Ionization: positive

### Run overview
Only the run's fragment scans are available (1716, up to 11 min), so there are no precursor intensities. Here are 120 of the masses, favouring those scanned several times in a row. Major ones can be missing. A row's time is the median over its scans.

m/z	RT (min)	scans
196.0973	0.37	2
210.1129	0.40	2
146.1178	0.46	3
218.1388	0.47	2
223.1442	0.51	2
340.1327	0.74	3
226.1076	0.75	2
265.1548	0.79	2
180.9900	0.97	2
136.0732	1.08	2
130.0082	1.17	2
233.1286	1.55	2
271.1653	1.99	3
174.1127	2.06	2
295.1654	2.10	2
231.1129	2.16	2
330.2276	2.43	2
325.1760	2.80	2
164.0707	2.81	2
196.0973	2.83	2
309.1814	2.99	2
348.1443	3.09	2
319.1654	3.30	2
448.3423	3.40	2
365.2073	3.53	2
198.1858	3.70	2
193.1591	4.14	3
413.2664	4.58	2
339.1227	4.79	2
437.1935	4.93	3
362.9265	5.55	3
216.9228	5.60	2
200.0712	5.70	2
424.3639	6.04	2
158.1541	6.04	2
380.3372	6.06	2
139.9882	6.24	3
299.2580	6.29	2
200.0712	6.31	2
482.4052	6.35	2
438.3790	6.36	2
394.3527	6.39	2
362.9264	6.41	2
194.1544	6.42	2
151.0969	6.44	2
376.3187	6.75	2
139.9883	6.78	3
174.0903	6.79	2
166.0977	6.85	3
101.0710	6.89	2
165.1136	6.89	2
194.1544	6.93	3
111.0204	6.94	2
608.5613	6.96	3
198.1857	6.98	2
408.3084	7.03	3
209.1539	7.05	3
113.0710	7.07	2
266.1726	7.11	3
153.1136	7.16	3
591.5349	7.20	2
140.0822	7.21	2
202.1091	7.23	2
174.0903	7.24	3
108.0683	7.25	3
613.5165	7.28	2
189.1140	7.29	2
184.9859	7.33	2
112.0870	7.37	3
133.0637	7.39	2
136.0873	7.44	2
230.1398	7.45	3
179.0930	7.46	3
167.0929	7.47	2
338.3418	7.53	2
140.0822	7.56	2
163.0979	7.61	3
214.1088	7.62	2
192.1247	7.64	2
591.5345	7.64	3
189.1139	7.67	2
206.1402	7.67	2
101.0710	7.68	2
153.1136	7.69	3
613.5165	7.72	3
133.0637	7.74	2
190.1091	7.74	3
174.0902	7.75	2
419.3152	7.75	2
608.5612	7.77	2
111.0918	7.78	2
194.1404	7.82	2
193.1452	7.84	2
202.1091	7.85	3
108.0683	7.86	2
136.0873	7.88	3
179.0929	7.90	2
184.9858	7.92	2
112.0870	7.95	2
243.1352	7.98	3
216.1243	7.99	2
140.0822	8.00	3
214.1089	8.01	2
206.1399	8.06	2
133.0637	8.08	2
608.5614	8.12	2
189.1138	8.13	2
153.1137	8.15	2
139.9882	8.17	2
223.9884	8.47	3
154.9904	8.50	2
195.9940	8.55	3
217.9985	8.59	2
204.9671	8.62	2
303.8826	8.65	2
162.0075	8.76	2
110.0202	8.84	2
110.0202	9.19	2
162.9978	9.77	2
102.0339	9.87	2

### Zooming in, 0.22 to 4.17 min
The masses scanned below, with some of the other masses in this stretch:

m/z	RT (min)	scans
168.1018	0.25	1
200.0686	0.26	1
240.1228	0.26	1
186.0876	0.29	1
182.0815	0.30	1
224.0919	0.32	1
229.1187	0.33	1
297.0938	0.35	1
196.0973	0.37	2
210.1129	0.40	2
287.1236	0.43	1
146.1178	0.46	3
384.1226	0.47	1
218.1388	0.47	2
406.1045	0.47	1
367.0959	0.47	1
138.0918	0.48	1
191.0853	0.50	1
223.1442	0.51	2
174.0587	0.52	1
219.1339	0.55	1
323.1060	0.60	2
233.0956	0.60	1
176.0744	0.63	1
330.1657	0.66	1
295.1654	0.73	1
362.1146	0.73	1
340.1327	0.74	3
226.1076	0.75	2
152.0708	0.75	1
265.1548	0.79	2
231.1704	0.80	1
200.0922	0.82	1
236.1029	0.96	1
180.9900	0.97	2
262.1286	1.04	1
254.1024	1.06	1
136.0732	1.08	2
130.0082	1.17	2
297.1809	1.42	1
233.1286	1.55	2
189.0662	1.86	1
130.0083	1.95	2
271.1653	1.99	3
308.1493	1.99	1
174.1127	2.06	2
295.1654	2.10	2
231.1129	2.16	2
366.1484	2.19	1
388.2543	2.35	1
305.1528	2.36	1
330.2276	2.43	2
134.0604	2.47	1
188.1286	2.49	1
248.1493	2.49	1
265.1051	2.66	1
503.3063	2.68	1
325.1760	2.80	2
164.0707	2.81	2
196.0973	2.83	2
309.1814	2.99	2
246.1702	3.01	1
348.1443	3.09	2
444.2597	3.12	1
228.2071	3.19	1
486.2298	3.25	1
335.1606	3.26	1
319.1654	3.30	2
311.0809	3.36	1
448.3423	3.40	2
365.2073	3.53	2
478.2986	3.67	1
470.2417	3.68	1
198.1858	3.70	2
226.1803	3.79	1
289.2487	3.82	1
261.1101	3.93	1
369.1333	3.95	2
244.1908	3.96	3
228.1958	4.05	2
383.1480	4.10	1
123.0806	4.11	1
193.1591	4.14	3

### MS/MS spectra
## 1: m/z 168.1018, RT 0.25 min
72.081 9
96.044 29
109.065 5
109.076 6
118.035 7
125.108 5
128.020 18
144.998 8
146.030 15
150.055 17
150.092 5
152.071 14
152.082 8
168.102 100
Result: Composition C9H14NO2+; not identified further.

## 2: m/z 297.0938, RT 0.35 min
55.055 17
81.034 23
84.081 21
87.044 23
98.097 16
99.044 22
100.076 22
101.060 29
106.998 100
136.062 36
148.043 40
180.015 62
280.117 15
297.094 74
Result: Tentative composition C10H21N2O4S2+. (p = 0.68).
Assigned peaks: m/z 55.055 C4H7+; m/z 81.034 C5H5O+; m/z 84.081 C5H10N+; m/z 87.044 C4H7O2+; m/z 98.097 C6H12N+ loss of C4H9NO4S2; m/z 99.044 C5H7O2+ loss of C5H14N2O2S2; m/z 100.076 C5H10NO+ loss of C5H11NO3S2; m/z 101.060 C5H9O2+ loss of C5H12N2O2S2; m/z 106.998 C3H7S2+ loss of C7H14N2O4; m/z 148.043 C5H10NO2S+ loss of C5H11NO2S; m/z 180.015 C5H10NO2S2+ loss of C5H11NO2; m/z 297.094 C10H21N2O4S2+ precursor
Chance of each structure for C10H20N2O4S2 [M+H]+: Penicillamine disulfide, CC(C)(SSC(C)(C)C(N)C(=O)O)C(N)C(=O)O: 35%; CCOC(=O)C(N)CSSCC(N)C(=O)OCC: 5%; none of these: 60%

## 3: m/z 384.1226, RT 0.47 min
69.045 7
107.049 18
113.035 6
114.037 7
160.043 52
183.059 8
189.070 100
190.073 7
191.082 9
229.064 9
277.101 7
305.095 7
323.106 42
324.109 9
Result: Likely formula C16H21N3O6S ([M+H]+, ion C16H22N3O6S+). (p = 0.80).
Assigned peaks: m/z 69.045 C3H5N2+; m/z 107.049 C7H7O+; m/z 113.035 C4H5N2O2+; m/z 114.037 C5H8NS+; m/z 160.043 C6H10NO2S+; m/z 183.059 C8H11N2OS+; m/z 191.082 C10H11N2O2+ loss of C6H11NO4S; m/z 229.064 C9H13N2O3S+ loss of C7H9NO3; m/z 277.101 C14H17N2O2S+ loss of C2H5NO4; m/z 305.095 C15H17N2O3S+ loss of CH5NO3; m/z 323.106 C15H19N2O4S+ loss of CH3NO2
Chance of each structure for C16H21N3O6S [M+H]+: amoxicilloic acid, CC1(C)SC(C(NC(=O)C(N)c2ccc(O)cc2)C(=O)O)NC1C(=O)O: 50%; CC(C)(S)C(N=CC(NC(=O)C(N)c1ccc(O)cc1)C(=O)O)C(=O)O: 4%; none of these: 46%

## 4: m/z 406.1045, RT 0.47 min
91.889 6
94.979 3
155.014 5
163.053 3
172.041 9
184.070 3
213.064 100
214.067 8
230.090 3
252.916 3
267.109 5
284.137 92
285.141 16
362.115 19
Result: Appears at about the same time as scan 3, and together they fit one molecule, C16H21N3O6S, as [M+H]+ there and [M+Na]+ here. The ion is then C16H21N3NaO6S+.
Assigned peaks: m/z 172.041 C5H11NNaO2S+; m/z 213.064 C10H10N2NaO2+ loss of C6H11NO4S; m/z 284.137 C14H19N3NaO2+ loss of C2H2O4S; m/z 362.115 C15H21N3NaO4S+ loss of CO2
Chance of each structure for C16H21N3O6S [M+Na]+: amoxicilloic acid, CC1(C)SC(C(NC(=O)C(N)c2ccc(O)cc2)C(=O)O)NC1C(=O)O: 45%; none of these: 55%

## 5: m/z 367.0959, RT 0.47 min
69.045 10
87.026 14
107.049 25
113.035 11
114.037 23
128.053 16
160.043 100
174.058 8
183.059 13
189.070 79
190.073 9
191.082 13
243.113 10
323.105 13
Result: Appears at about the same time as scan 3, and the two masses fit one molecule, C16H21N3O6S, as [M+H]+ there and [M+H-NH3]+ here. That would make the ion C16H19N2O6S+.
Assigned peaks: m/z 69.045 C3H5N2+; m/z 87.026 C4H7S+; m/z 107.049 C7H7O+; m/z 113.035 C4H5N2O2+; m/z 114.037 C5H8NS+; m/z 128.053 C6H10NS+; m/z 160.043 C6H10NO2S+; m/z 174.058 C7H12NO2S+ loss of C9H7NO4; m/z 183.059 C8H11N2OS+ loss of C8H8O5; m/z 191.082 C10H11N2O2+ loss of C6H8O4S; m/z 243.113 C14H15N2O2+ loss of C2H4O4S

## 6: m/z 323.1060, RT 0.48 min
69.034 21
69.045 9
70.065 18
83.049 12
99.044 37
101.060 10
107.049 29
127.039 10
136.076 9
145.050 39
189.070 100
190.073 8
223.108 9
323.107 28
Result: Composition C15H19N2O4S+; not identified further. (p = 0.95).
Assigned peaks: m/z 69.034 C4H5O+; m/z 69.045 C3H5N2+; m/z 70.065 C4H8N+; m/z 83.049 C5H7O+; m/z 99.044 C5H7O2+; m/z 101.060 C5H9O2+; m/z 107.049 C7H7O+; m/z 127.039 C6H7O3+ loss of C9H12N2OS; m/z 136.076 C8H10NO+ loss of C7H9NO3S; m/z 145.050 C6H9O4+ loss of C9H10N2S; m/z 189.070 C7H13N2O2S+ loss of C8H6O2; m/z 223.108 C11H15N2O3+ loss of C4H4OS; m/z 323.107 C15H19N2O4S+ precursor

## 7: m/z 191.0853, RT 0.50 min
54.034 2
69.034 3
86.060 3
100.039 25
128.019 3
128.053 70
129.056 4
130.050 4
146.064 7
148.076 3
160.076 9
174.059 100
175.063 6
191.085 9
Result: Tentative composition C7H15N2O2S+. (p = 0.82).
Assigned peaks: m/z 100.039 C4H6NO2+ loss of C3H9NS; m/z 128.053 C6H10NS+ loss of CH5NO2; m/z 146.064 C6H12NOS+ loss of CH3NO; m/z 174.059 C7H12NO2S+ loss of NH3; m/z 191.085 C7H15N2O2S+ precursor
Chance of each structure for C7H14N2O2S [M+H]+: 2-(3-aminopropyl)-1,3-thiazolidine-4-carboxylic acid, NCCCC1NC(C(=O)O)CS1: 18%; CC1(C)SC(CN)NC1C(=O)O: 4%; none of these: 78%

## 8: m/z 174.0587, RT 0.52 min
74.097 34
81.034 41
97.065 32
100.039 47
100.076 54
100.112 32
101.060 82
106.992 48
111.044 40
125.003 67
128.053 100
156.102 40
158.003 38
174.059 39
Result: Precursor loses CH2O2 to 128.053. Small ions: 111.044 C6H7O2+, 101.060 C5H9O2+, 100.076 C5H10NO+, 100.039 C4H6NO2+, 97.065 C6H9O+, 81.034 C5H5O+. No confident formula. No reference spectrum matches.

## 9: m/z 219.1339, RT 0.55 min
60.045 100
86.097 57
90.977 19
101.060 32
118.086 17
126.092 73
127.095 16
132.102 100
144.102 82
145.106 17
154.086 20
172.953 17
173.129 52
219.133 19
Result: Likely formula C9H18N2O4 ([M+H]+, ion C9H19N2O4+). (p = 1.00).
Assigned peaks: m/z 60.045 C2H6NO+ loss of C7H13NO3; m/z 86.097 C5H12N+ loss of C4H7NO4; m/z 101.060 C5H9O2+ loss of C4H10N2O2; m/z 118.086 C5H12NO2+ loss of C4H7NO2; m/z 126.092 C7H12NO+ loss of C2H7NO3; m/z 132.102 C6H14NO2+ loss of C3H5NO2; m/z 144.102 C7H14NO2+ loss of C2H5NO2; m/z 154.086 C8H12NO2+; m/z 173.129 C8H17N2O2+ loss of CH2O2; m/z 219.133 C9H19N2O4+ precursor

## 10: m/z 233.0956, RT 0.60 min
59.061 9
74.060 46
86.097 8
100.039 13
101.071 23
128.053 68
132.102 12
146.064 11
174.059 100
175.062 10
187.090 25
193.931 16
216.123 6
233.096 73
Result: Likely formula C9H16N2O3S ([M+H]+, ion C9H17N2O3S+). (p = 0.96).
Assigned peaks: m/z 59.061 C2H7N2+ loss of C7H10O3S; m/z 74.060 C3H8NO+ loss of C6H9NO2S; m/z 86.097 C5H12N+ loss of C4H5NO3S; m/z 100.039 C4H6NO2+ loss of C5H11NOS; m/z 101.071 C4H9N2O+ loss of C5H8O2S; m/z 128.053 C6H10NS+ loss of C3H7NO3; m/z 132.102 C6H14NO2+ loss of C3H3NOS; m/z 146.064 C6H12NOS+ loss of C3H5NO2; m/z 174.059 C7H12NO2S+ loss of C2H5NO; m/z 187.090 C8H15N2OS+ loss of CH2O2; m/z 233.096 C9H17N2O3S+ precursor
Chance of each structure for C9H16N2O3S [M+H]+: CC(=O)NCC1NC(C(=O)O)C(C)(C)S1 (in silico): 12%; none of these: 88%

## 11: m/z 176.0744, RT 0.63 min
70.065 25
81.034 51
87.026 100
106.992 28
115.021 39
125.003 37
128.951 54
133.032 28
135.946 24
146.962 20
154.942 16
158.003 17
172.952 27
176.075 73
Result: Tentative composition C7H14NO2S+. The call may need more than this one scan. (p = 0.71).
Assigned peaks: m/z 70.065 C4H8N+ loss of C3H6O2S; m/z 81.034 C5H5O+; m/z 87.026 C4H7S+ loss of C3H7NO2; m/z 115.021 C5H7OS+ loss of C2H7NO; m/z 133.032 C5H9O2S+ loss of C2H5N; m/z 176.075 C7H14NO2S+ precursor
Chance of each structure for C7H13NO2S [M+H]+: 2,5,5-trimethylthiazolidine-4-carboxylic acid, CC1NC(C(=O)O)C(C)(C)S1: 40%; none of these: 60%

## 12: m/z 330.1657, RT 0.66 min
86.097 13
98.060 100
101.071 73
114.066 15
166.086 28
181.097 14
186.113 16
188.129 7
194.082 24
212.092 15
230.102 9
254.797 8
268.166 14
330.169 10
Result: Likely formula C14H23N3O6 ([M+H]+, ion C14H24N3O6+). (p = 0.91).
Assigned peaks: m/z 86.097 C5H12N+; m/z 98.060 C5H8NO+; m/z 101.071 C4H9N2O+; m/z 114.066 C4H8N3O+; m/z 166.086 C9H12NO2+ loss of C5H12N2O4; m/z 181.097 C9H13N2O2+ loss of C5H11NO4; m/z 186.113 C9H16NO3+ loss of C5H8N2O3; m/z 188.129 C9H18NO3+ loss of C5H6N2O3; m/z 194.082 C10H12NO3+ loss of C4H12N2O3; m/z 212.092 C10H14NO4+ loss of C4H10N2O2; m/z 230.102 C10H16NO5+ loss of C4H8N2O; m/z 268.166 C13H22N3O3+ loss of CH2O3; m/z 330.169 C14H24N3O6+ precursor

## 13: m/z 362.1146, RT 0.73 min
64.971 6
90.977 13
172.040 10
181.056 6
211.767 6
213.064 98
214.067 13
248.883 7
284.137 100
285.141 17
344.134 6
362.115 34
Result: Tentatively CC1(C)SC(CNC(=O)C(N)c2ccc(O)cc2)NC1C(=O)O (C15H21N3O4S, [M+Na]+). (p = 0.55).
Assigned peaks: m/z 213.064 C10H10N2NaO2+ loss of C5H11NO2S; m/z 284.137 C14H19N3NaO2+ loss of CH2O2S; m/z 362.115 C15H21N3NaO4S+ precursor
Chance of each structure for C15H21N3O4S [M+Na]+: CC1(C)SC(CNC(=O)C(N)c2ccc(O)cc2)NC1C(=O)O: 55%; none of these: 45%

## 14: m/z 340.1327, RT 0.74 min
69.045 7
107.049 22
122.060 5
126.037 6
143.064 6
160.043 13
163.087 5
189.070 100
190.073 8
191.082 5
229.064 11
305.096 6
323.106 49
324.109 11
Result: Elutes with scan 13, and the two masses fit one molecule, C15H21N3O4S, as [M+Na]+ there and [M+H]+ here. The ion is then C15H22N3O4S+.
Assigned peaks: m/z 69.045 C3H5N2+; m/z 107.049 C7H7O+; m/z 122.060 C7H8NO+; m/z 126.037 C6H8NS+; m/z 143.064 C6H11N2S+ loss of C9H11NO4; m/z 160.043 C6H10NO2S+ loss of C9H12N2O2; m/z 163.087 C9H11N2O+ loss of C6H11NO3S; m/z 189.070 C7H13N2O2S+ loss of C8H9NO2; m/z 191.082 C10H11N2O2+ loss of C5H11NO2S; m/z 229.064 C9H13N2O3S+ loss of C6H9NO; m/z 305.096 C15H17N2O3S+ loss of H2O + NH3; m/z 323.106 C15H19N2O4S+ loss of NH3

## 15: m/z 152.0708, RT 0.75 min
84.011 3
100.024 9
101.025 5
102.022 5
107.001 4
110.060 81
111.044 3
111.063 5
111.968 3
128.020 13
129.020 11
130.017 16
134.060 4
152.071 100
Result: Acetaminophen, CC(=O)Nc1ccc(O)cc1; C8H9NO2, [M+H]+. No standard was run. (p = 0.91).
Assigned peaks: m/z 110.060 C6H8NO+ loss of C2H2O; m/z 134.060 C8H8NO+ loss of H2O; m/z 152.071 C8H10NO2+ precursor
Chance of each structure for C8H9NO2 [M+H]+: Acetaminophen, CC(=O)Nc1ccc(O)cc1: 91%; none of these: 9%

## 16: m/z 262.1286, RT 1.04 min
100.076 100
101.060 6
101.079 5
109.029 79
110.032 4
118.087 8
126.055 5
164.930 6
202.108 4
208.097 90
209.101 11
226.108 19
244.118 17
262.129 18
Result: Likely formula C11H19NO6 ([M+H]+, ion C11H20NO6+). (p = 0.93).
Assigned peaks: m/z 100.076 C5H10NO+ loss of C6H10O5; m/z 101.060 C5H9O2+ loss of C6H11NO4; m/z 109.029 C6H5O2+; m/z 118.087 C5H12NO2+ loss of C6H8O4; m/z 126.055 C6H8NO2+ loss of C5H12O4; m/z 208.097 C11H14NO3+ loss of 3 H2O; m/z 226.108 C11H16NO4+ loss of 2 H2O; m/z 244.118 C11H18NO5+ loss of H2O; m/z 262.129 C11H20NO6+ precursor
Chance of each structure for C11H19NO6 [M+H]+: CC(O)(CC(=O)O)CC(=O)NCCCCC(=O)O (in silico): 14%; none of these: 86%

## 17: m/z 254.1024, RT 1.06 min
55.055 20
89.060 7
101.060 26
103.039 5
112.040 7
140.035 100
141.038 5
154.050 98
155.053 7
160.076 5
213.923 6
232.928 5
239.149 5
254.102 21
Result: Composition C12H16NO5+; not identified further. (p = 0.99).
Assigned peaks: m/z 55.055 C4H7+ loss of C8H9NO5; m/z 89.060 C4H9O2+ loss of C8H7NO3; m/z 101.060 C5H9O2+ loss of C7H7NO3; m/z 103.039 C4H7O3+ loss of C8H9NO2; m/z 112.040 C5H6NO2+ loss of C7H10O3; m/z 140.035 C6H6NO3+ loss of C6H10O2; m/z 154.050 C7H8NO3+ loss of C5H8O2; m/z 160.076 C10H10NO+ loss of C2H6O4; m/z 254.102 C12H16NO5+ precursor

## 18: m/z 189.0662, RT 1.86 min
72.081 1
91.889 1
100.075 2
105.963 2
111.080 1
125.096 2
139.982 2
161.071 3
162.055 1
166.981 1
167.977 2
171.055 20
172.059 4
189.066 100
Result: Tentative composition C10H9N2O2+. The call may need more than this one scan. (p = 0.83).
Assigned peaks: m/z 161.071 C9H9N2O+ loss of CO; m/z 162.055 C9H8NO2+ loss of HCN; m/z 171.055 C10H7N2O+ loss of H2O; m/z 189.066 C10H9N2O2+ precursor
Chance of each structure for C10H8N2O2 [M+H]+: 6-(6-oxo-1H-pyridin-2-yl)-1H-pyridin-2-one, O=c1cccc(-c2cccc(=O)[nH]2)[nH]1: 28%; 5-(6-oxo-1H-pyridin-3-yl)-1H-pyridin-2-one, O=c1ccc(-c2ccc(=O)[nH]c2)c[nH]1: 6%; O=c1[nH]cc2c3c(c[nH]c(=O)c13)CC2: 4%; none of these: 62%

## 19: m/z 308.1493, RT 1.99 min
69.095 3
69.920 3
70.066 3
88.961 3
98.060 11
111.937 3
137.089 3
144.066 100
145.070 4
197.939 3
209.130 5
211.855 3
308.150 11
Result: Tentative composition C16H22NO5+. A better scan would help confirm this. (p = 0.76).
Assigned peaks: m/z 98.060 C5H8NO+; m/z 144.066 C6H10NO3+ loss of C10H12O2; m/z 308.150 C16H22NO5+ precursor
Chance of each structure for C16H21NO5 [M+H]+: 2-(4-phenylbutanoylamino)hexanedioic acid, O=C(O)CCCC(NC(=O)CCCc1ccccc1)C(=O)O: 11%; none of these: 89%

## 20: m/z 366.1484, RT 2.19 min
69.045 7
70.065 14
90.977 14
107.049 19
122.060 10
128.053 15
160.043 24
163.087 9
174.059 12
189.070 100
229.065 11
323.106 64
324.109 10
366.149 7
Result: Candidate ion formulas, none certain: C17H24N3O4S+ 0.68. Top candidate: [M+H]+ of C17H23N3O4S. If C17H24N3O4S+: fragments: 323.106 C15H19N2O4S+, 229.065 C9H13N2O3S+, 174.059 C7H12NO2S+, 163.087 C9H11N2O+, 160.043 C6H10NO2S+, 128.053 C6H10NS+, 122.060 C7H8NO+, 107.049 C7H7O+, 70.065 C4H8N+, 69.045 C3H5N2+. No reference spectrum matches.

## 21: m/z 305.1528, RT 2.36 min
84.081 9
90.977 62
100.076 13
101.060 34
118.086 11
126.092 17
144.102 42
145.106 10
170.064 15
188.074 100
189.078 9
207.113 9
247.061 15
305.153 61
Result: Likely formula C13H24N2O4S ([M+H]+, ion C13H25N2O4S+). A better scan would help confirm this. (p = 0.75).
Assigned peaks: m/z 84.081 C5H10N+; m/z 100.076 C5H10NO+; m/z 101.060 C5H9O2+; m/z 118.086 C5H12NO2+ loss of C8H13NO2S; m/z 126.092 C7H12NO+ loss of C6H13NO3S; m/z 144.102 C7H14NO2+ loss of C6H11NO2S; m/z 170.064 C8H12NOS+ loss of C5H13NO3; m/z 188.074 C8H14NO2S+ loss of C5H11NO2; m/z 207.113 C11H15N2O2+; m/z 305.153 C13H25N2O4S+ precursor

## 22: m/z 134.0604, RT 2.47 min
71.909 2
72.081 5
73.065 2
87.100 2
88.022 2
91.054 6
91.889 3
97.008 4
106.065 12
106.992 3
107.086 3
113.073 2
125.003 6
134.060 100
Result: Composition C8H8NO+; not identified further.

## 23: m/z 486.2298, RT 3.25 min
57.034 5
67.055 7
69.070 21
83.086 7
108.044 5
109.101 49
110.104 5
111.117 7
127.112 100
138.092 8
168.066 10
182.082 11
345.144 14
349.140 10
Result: Small ions: 168.066 C8H10NO3+, 138.092 C8H12NO+, 127.112 C8H15O+, 111.117 C8H15+, 109.101 C8H13+, 108.044 C6H6NO+, 83.086 C6H11+, 69.070 C5H9+, 67.055 C5H7+, 57.034 C3H5O+. No confident formula. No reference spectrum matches.

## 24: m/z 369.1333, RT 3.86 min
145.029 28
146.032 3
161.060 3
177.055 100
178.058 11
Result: Likely curcumin, COc1cc(C=CC(=O)CC(=O)C=Cc2ccc(O)c(OC)c2)ccc1O (C21H20O6, [M+H]+). (p = 0.86).
Assigned peaks: m/z 145.029 C9H5O2+; m/z 177.055 C10H9O3+ feruloyl acylium
Chance of each structure for C21H20O6 [M+H]+: curcumin, COc1cc(C=CC(=O)CC(=O)C=Cc2ccc(O)c(OC)c2)ccc1O: 86%; COc1ccc(C=CC(=O)CC(=O)C=Cc2cccc(O)c2OC)cc1O: 3%; none of these: 11%

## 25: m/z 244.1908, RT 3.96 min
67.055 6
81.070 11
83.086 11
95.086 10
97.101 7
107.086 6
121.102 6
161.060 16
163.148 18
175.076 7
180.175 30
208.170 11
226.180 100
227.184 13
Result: Likely formula C13H25NO3 ([M+H]+, ion C13H26NO3+). (p = 0.96).
Assigned peaks: m/z 67.055 C5H7+ loss of C8H19NO3; m/z 81.070 C6H9+ loss of C7H17NO3; m/z 83.086 C6H11+ loss of C7H15NO3; m/z 95.086 C7H11+ loss of C6H15NO3; m/z 97.101 C7H13+ loss of C6H13NO3; m/z 107.086 C8H11+; m/z 121.102 C9H13+; m/z 163.148 C12H19+; m/z 180.175 C12H22N+ loss of CH2O2 + H2O; m/z 208.170 C13H22NO+ loss of 2 H2O; m/z 226.180 C13H24NO2+ loss of H2O
Chance of each structure for C13H25NO3 [M+H]+: 13-amino-13-oxotridecanoic acid, NC(=O)CCCCCCCCCCCC(=O)O (in silico): 21%; none of these: 79%

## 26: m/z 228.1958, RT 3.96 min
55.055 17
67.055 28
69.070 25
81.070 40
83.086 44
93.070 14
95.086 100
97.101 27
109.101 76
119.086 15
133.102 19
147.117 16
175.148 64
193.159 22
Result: Composition C13H26NO2+; not identified further. (p = 1.00).
Assigned peaks: m/z 55.055 C4H7+ loss of C9H19NO2; m/z 67.055 C5H7+ loss of C8H19NO2; m/z 69.070 C5H9+ loss of C8H17NO2; m/z 81.070 C6H9+ loss of C7H17NO2; m/z 83.086 C6H11+ loss of C7H15NO2; m/z 93.070 C7H9+; m/z 95.086 C7H11+ loss of C6H15NO2; m/z 97.101 C7H13+ loss of C6H13NO2; m/z 109.101 C8H13+ loss of C5H13NO2; m/z 119.086 C9H11+; m/z 133.102 C10H13+; m/z 147.117 C11H15+; m/z 175.148 C13H19+ loss of 2 H2O + NH3; m/z 193.159 C13H21O+ loss of H2O + NH3

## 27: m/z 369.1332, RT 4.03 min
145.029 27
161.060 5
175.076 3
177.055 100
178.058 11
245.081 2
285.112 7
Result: Neutral formula C21H20O6 ([M+H]+); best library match curcumin, SMILES COc1cc(C=CC(=O)CC(=O)C=Cc2ccc(O)c(OC)c2)ccc1O. The spectrum does not separate it from COc1cc(C=CC(=O)C=C(O)C=Cc2ccc(O)c(OC)c2)ccc1O.
Assigned peaks: m/z 145.029 C9H5O2+; m/z 161.060 C10H9O2+; m/z 175.076 C11H11O2+ loss of C10H10O4; m/z 177.055 C10H9O3+ loss of C11H12O3; m/z 245.081 C14H13O4+ loss of C7H8O2; m/z 285.112 C17H17O4+ loss of C4H4O2

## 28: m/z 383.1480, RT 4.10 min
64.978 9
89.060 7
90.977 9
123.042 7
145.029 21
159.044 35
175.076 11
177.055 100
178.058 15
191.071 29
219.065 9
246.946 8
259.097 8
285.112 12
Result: Tentatively COc1cc(C=CC(=O)CC(=O)C=Cc2ccc(OC)c(OC)c2)ccc1O or a related isomer (C22H22O6, [M+H]+). (p = 0.52).
Assigned peaks: m/z 145.029 C9H5O2+; m/z 159.044 C10H7O2+; m/z 175.076 C11H11O2+; m/z 177.055 C10H9O3+; m/z 191.071 C11H11O3+ loss of C11H12O3; m/z 219.065 C12H11O4+ loss of C10H12O2; m/z 259.097 C15H15O4+ loss of C7H8O2; m/z 285.112 C17H17O4+ loss of C5H6O2
Chance of each structure for C22H22O6 [M+H]+: COc1cc(C=CC(=O)CC(=O)C=Cc2ccc(OC)c(OC)c2)ccc1O: 18%; COc1cc(C=CC(=O)CC(=O)C=Cc2cc(C)c(O)c(OC)c2)ccc1O: 17%; 1,8-bis(4-hydroxy-3-methoxyphenyl)octa-1,6-diene-3,5-dione, COc1cc(C=CC(=O)CC(=O)C=CCc2ccc(O)c(OC)c2)ccc1O: 10%; COC1=CC(C=CC(=O)C=C(O)C=Cc2ccc(O)c(OC)c2)=CCC=C1O: 5%; COc1cc(C=CC(=O)CC(=O)C(C)=Cc2ccc(O)c(OC)c2)ccc1O (in silico): 3%; none of these: 47%

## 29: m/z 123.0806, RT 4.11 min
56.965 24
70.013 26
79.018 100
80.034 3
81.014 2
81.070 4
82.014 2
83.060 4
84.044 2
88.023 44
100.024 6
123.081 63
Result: Likely formula C8H10O ([M+H]+, ion C8H11O+). (p = 0.99).
Assigned peaks: m/z 79.018 C5H3O+ loss of C3H8; m/z 123.081 C8H11O+ precursor

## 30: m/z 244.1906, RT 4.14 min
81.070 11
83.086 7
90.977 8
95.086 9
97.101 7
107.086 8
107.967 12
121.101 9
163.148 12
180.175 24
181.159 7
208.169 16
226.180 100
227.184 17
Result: Likely formula C13H25NO3 ([M+H]+, ion C13H26NO3+). (p = 0.95).
Assigned peaks: m/z 81.070 C6H9+ loss of C7H17NO3; m/z 83.086 C6H11+ loss of C7H15NO3; m/z 95.086 C7H11+ loss of C6H15NO3; m/z 97.101 C7H13+ loss of C6H13NO3; m/z 107.086 C8H11+; m/z 121.101 C9H13+; m/z 163.148 C12H19+; m/z 180.175 C12H22N+ loss of CH2O2 + H2O; m/z 181.159 C12H21O+ loss of CH5NO2; m/z 208.169 C13H22NO+ loss of 2 H2O; m/z 226.180 C13H24NO2+ loss of H2O
Chance of each structure for C13H25NO3 [M+H]+: 13-amino-13-oxotridecanoic acid, NC(=O)CCCCCCCCCCCC(=O)O (in silico): 21%; none of these: 79%

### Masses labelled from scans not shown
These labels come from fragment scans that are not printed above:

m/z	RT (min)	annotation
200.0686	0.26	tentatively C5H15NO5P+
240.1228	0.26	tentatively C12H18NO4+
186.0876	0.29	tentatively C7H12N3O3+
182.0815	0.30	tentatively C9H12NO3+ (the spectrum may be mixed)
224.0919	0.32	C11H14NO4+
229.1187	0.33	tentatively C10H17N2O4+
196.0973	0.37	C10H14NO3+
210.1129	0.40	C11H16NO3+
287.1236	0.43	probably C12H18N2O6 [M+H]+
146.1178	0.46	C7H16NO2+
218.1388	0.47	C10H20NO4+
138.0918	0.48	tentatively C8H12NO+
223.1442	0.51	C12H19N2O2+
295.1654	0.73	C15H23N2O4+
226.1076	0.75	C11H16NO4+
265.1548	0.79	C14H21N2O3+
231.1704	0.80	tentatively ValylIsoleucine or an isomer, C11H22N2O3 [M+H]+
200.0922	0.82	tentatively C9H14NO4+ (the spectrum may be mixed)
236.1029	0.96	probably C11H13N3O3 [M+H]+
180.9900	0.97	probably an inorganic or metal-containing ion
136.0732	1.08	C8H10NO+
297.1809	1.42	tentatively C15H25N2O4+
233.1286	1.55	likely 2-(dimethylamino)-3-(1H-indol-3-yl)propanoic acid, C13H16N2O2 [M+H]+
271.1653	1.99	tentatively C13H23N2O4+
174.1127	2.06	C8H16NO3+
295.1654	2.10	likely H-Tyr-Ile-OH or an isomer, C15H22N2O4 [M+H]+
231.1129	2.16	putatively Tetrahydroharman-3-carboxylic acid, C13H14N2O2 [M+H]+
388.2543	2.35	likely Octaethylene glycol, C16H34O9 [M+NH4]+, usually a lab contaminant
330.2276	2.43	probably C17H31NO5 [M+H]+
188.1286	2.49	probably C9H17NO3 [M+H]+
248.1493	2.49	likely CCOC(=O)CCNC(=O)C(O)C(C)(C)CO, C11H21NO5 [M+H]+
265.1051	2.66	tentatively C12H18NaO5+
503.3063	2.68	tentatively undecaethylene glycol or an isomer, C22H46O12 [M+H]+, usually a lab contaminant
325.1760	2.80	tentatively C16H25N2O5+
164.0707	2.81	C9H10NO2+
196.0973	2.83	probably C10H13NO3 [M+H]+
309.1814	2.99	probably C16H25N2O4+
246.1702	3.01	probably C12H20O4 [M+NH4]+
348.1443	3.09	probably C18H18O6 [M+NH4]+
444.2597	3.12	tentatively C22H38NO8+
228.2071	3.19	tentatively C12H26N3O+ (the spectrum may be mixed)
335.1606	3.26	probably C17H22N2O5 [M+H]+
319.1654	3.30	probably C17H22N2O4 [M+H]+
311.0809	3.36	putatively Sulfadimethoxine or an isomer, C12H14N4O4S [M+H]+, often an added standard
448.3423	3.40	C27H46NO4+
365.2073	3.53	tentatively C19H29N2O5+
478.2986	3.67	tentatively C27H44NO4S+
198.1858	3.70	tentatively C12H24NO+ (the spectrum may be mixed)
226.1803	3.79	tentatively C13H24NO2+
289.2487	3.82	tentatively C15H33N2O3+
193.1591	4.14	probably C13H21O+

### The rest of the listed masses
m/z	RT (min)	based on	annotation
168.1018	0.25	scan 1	probably C9H14NO2+
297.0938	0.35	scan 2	tentatively C10H21N2O4S2+
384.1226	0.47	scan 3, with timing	probably [M+NH4]+ of the molecule that gives 367.0959 (C16H18N2O6S)
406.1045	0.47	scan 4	tentatively C16H21N3NaO6S+
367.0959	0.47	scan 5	probably C16H18N2O6S [M+H]+
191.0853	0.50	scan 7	tentatively C7H15N2O2S+
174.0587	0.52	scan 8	unlabelled
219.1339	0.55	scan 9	probably C9H18N2O4 [M+H]+
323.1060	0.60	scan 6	C15H19N2O4S+
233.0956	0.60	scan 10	probably C9H16N2O3S [M+H]+
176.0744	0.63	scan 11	tentatively C7H14NO2S+
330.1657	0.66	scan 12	probably C14H23N3O6 [M+H]+
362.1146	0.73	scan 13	tentatively CC1(C)SC(CNC(=O)C(N)c2ccc(O)cc2)NC1C(=O)O, C15H21N3O4S [M+Na]+
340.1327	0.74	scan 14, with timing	probably [M+H]+ of the molecule that gives 362.1146 (tentatively CC1(C)SC(CNC(=O)C(N)c2ccc(O)cc2)NC1C(=O)O)
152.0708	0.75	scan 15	Acetaminophen, C8H9NO2 [M+H]+
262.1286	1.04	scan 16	probably C11H19NO6 [M+H]+
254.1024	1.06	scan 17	C12H16NO5+
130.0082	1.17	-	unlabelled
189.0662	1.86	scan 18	tentatively C10H9N2O2+
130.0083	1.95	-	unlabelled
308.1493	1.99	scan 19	tentatively C16H22NO5+
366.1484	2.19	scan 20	unlabelled
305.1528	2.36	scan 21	probably C13H24N2O4S [M+H]+
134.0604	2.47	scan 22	probably C8H8NO+
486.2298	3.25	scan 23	unlabelled
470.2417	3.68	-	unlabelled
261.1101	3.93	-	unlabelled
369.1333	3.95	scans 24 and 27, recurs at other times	likely curcumin, C21H20O6 [M+H]+ (perhaps background, or a peak's tail)
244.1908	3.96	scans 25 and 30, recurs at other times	probably C13H25NO3 [M+H]+ (perhaps background, or a peak's tail)
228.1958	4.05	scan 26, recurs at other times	C13H26NO2+ (perhaps background, or a peak's tail)
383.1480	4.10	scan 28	tentatively COc1cc(C=CC(=O)CC(=O)C=Cc2ccc(OC)c(OC)c2)ccc1O or an isomer, C22H22O6 [M+H]+
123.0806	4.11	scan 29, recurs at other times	probably C8H10O [M+H]+ (perhaps background, or a peak's tail)

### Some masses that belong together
- At 0.47 min, 2 masses probably come from one molecule, C16H18N2O6S: 367.0959 [M+H]+ and 384.1226 [M+NH4]+.
- At 0.73 min, 2 masses probably come from one molecule, tentatively CC1(C)SC(CNC(=O)C(N)c2ccc(O)cc2)NC1C(=O)O (C15H21N3O4S): 362.1146 [M+Na]+ and 340.1327 [M+H]+.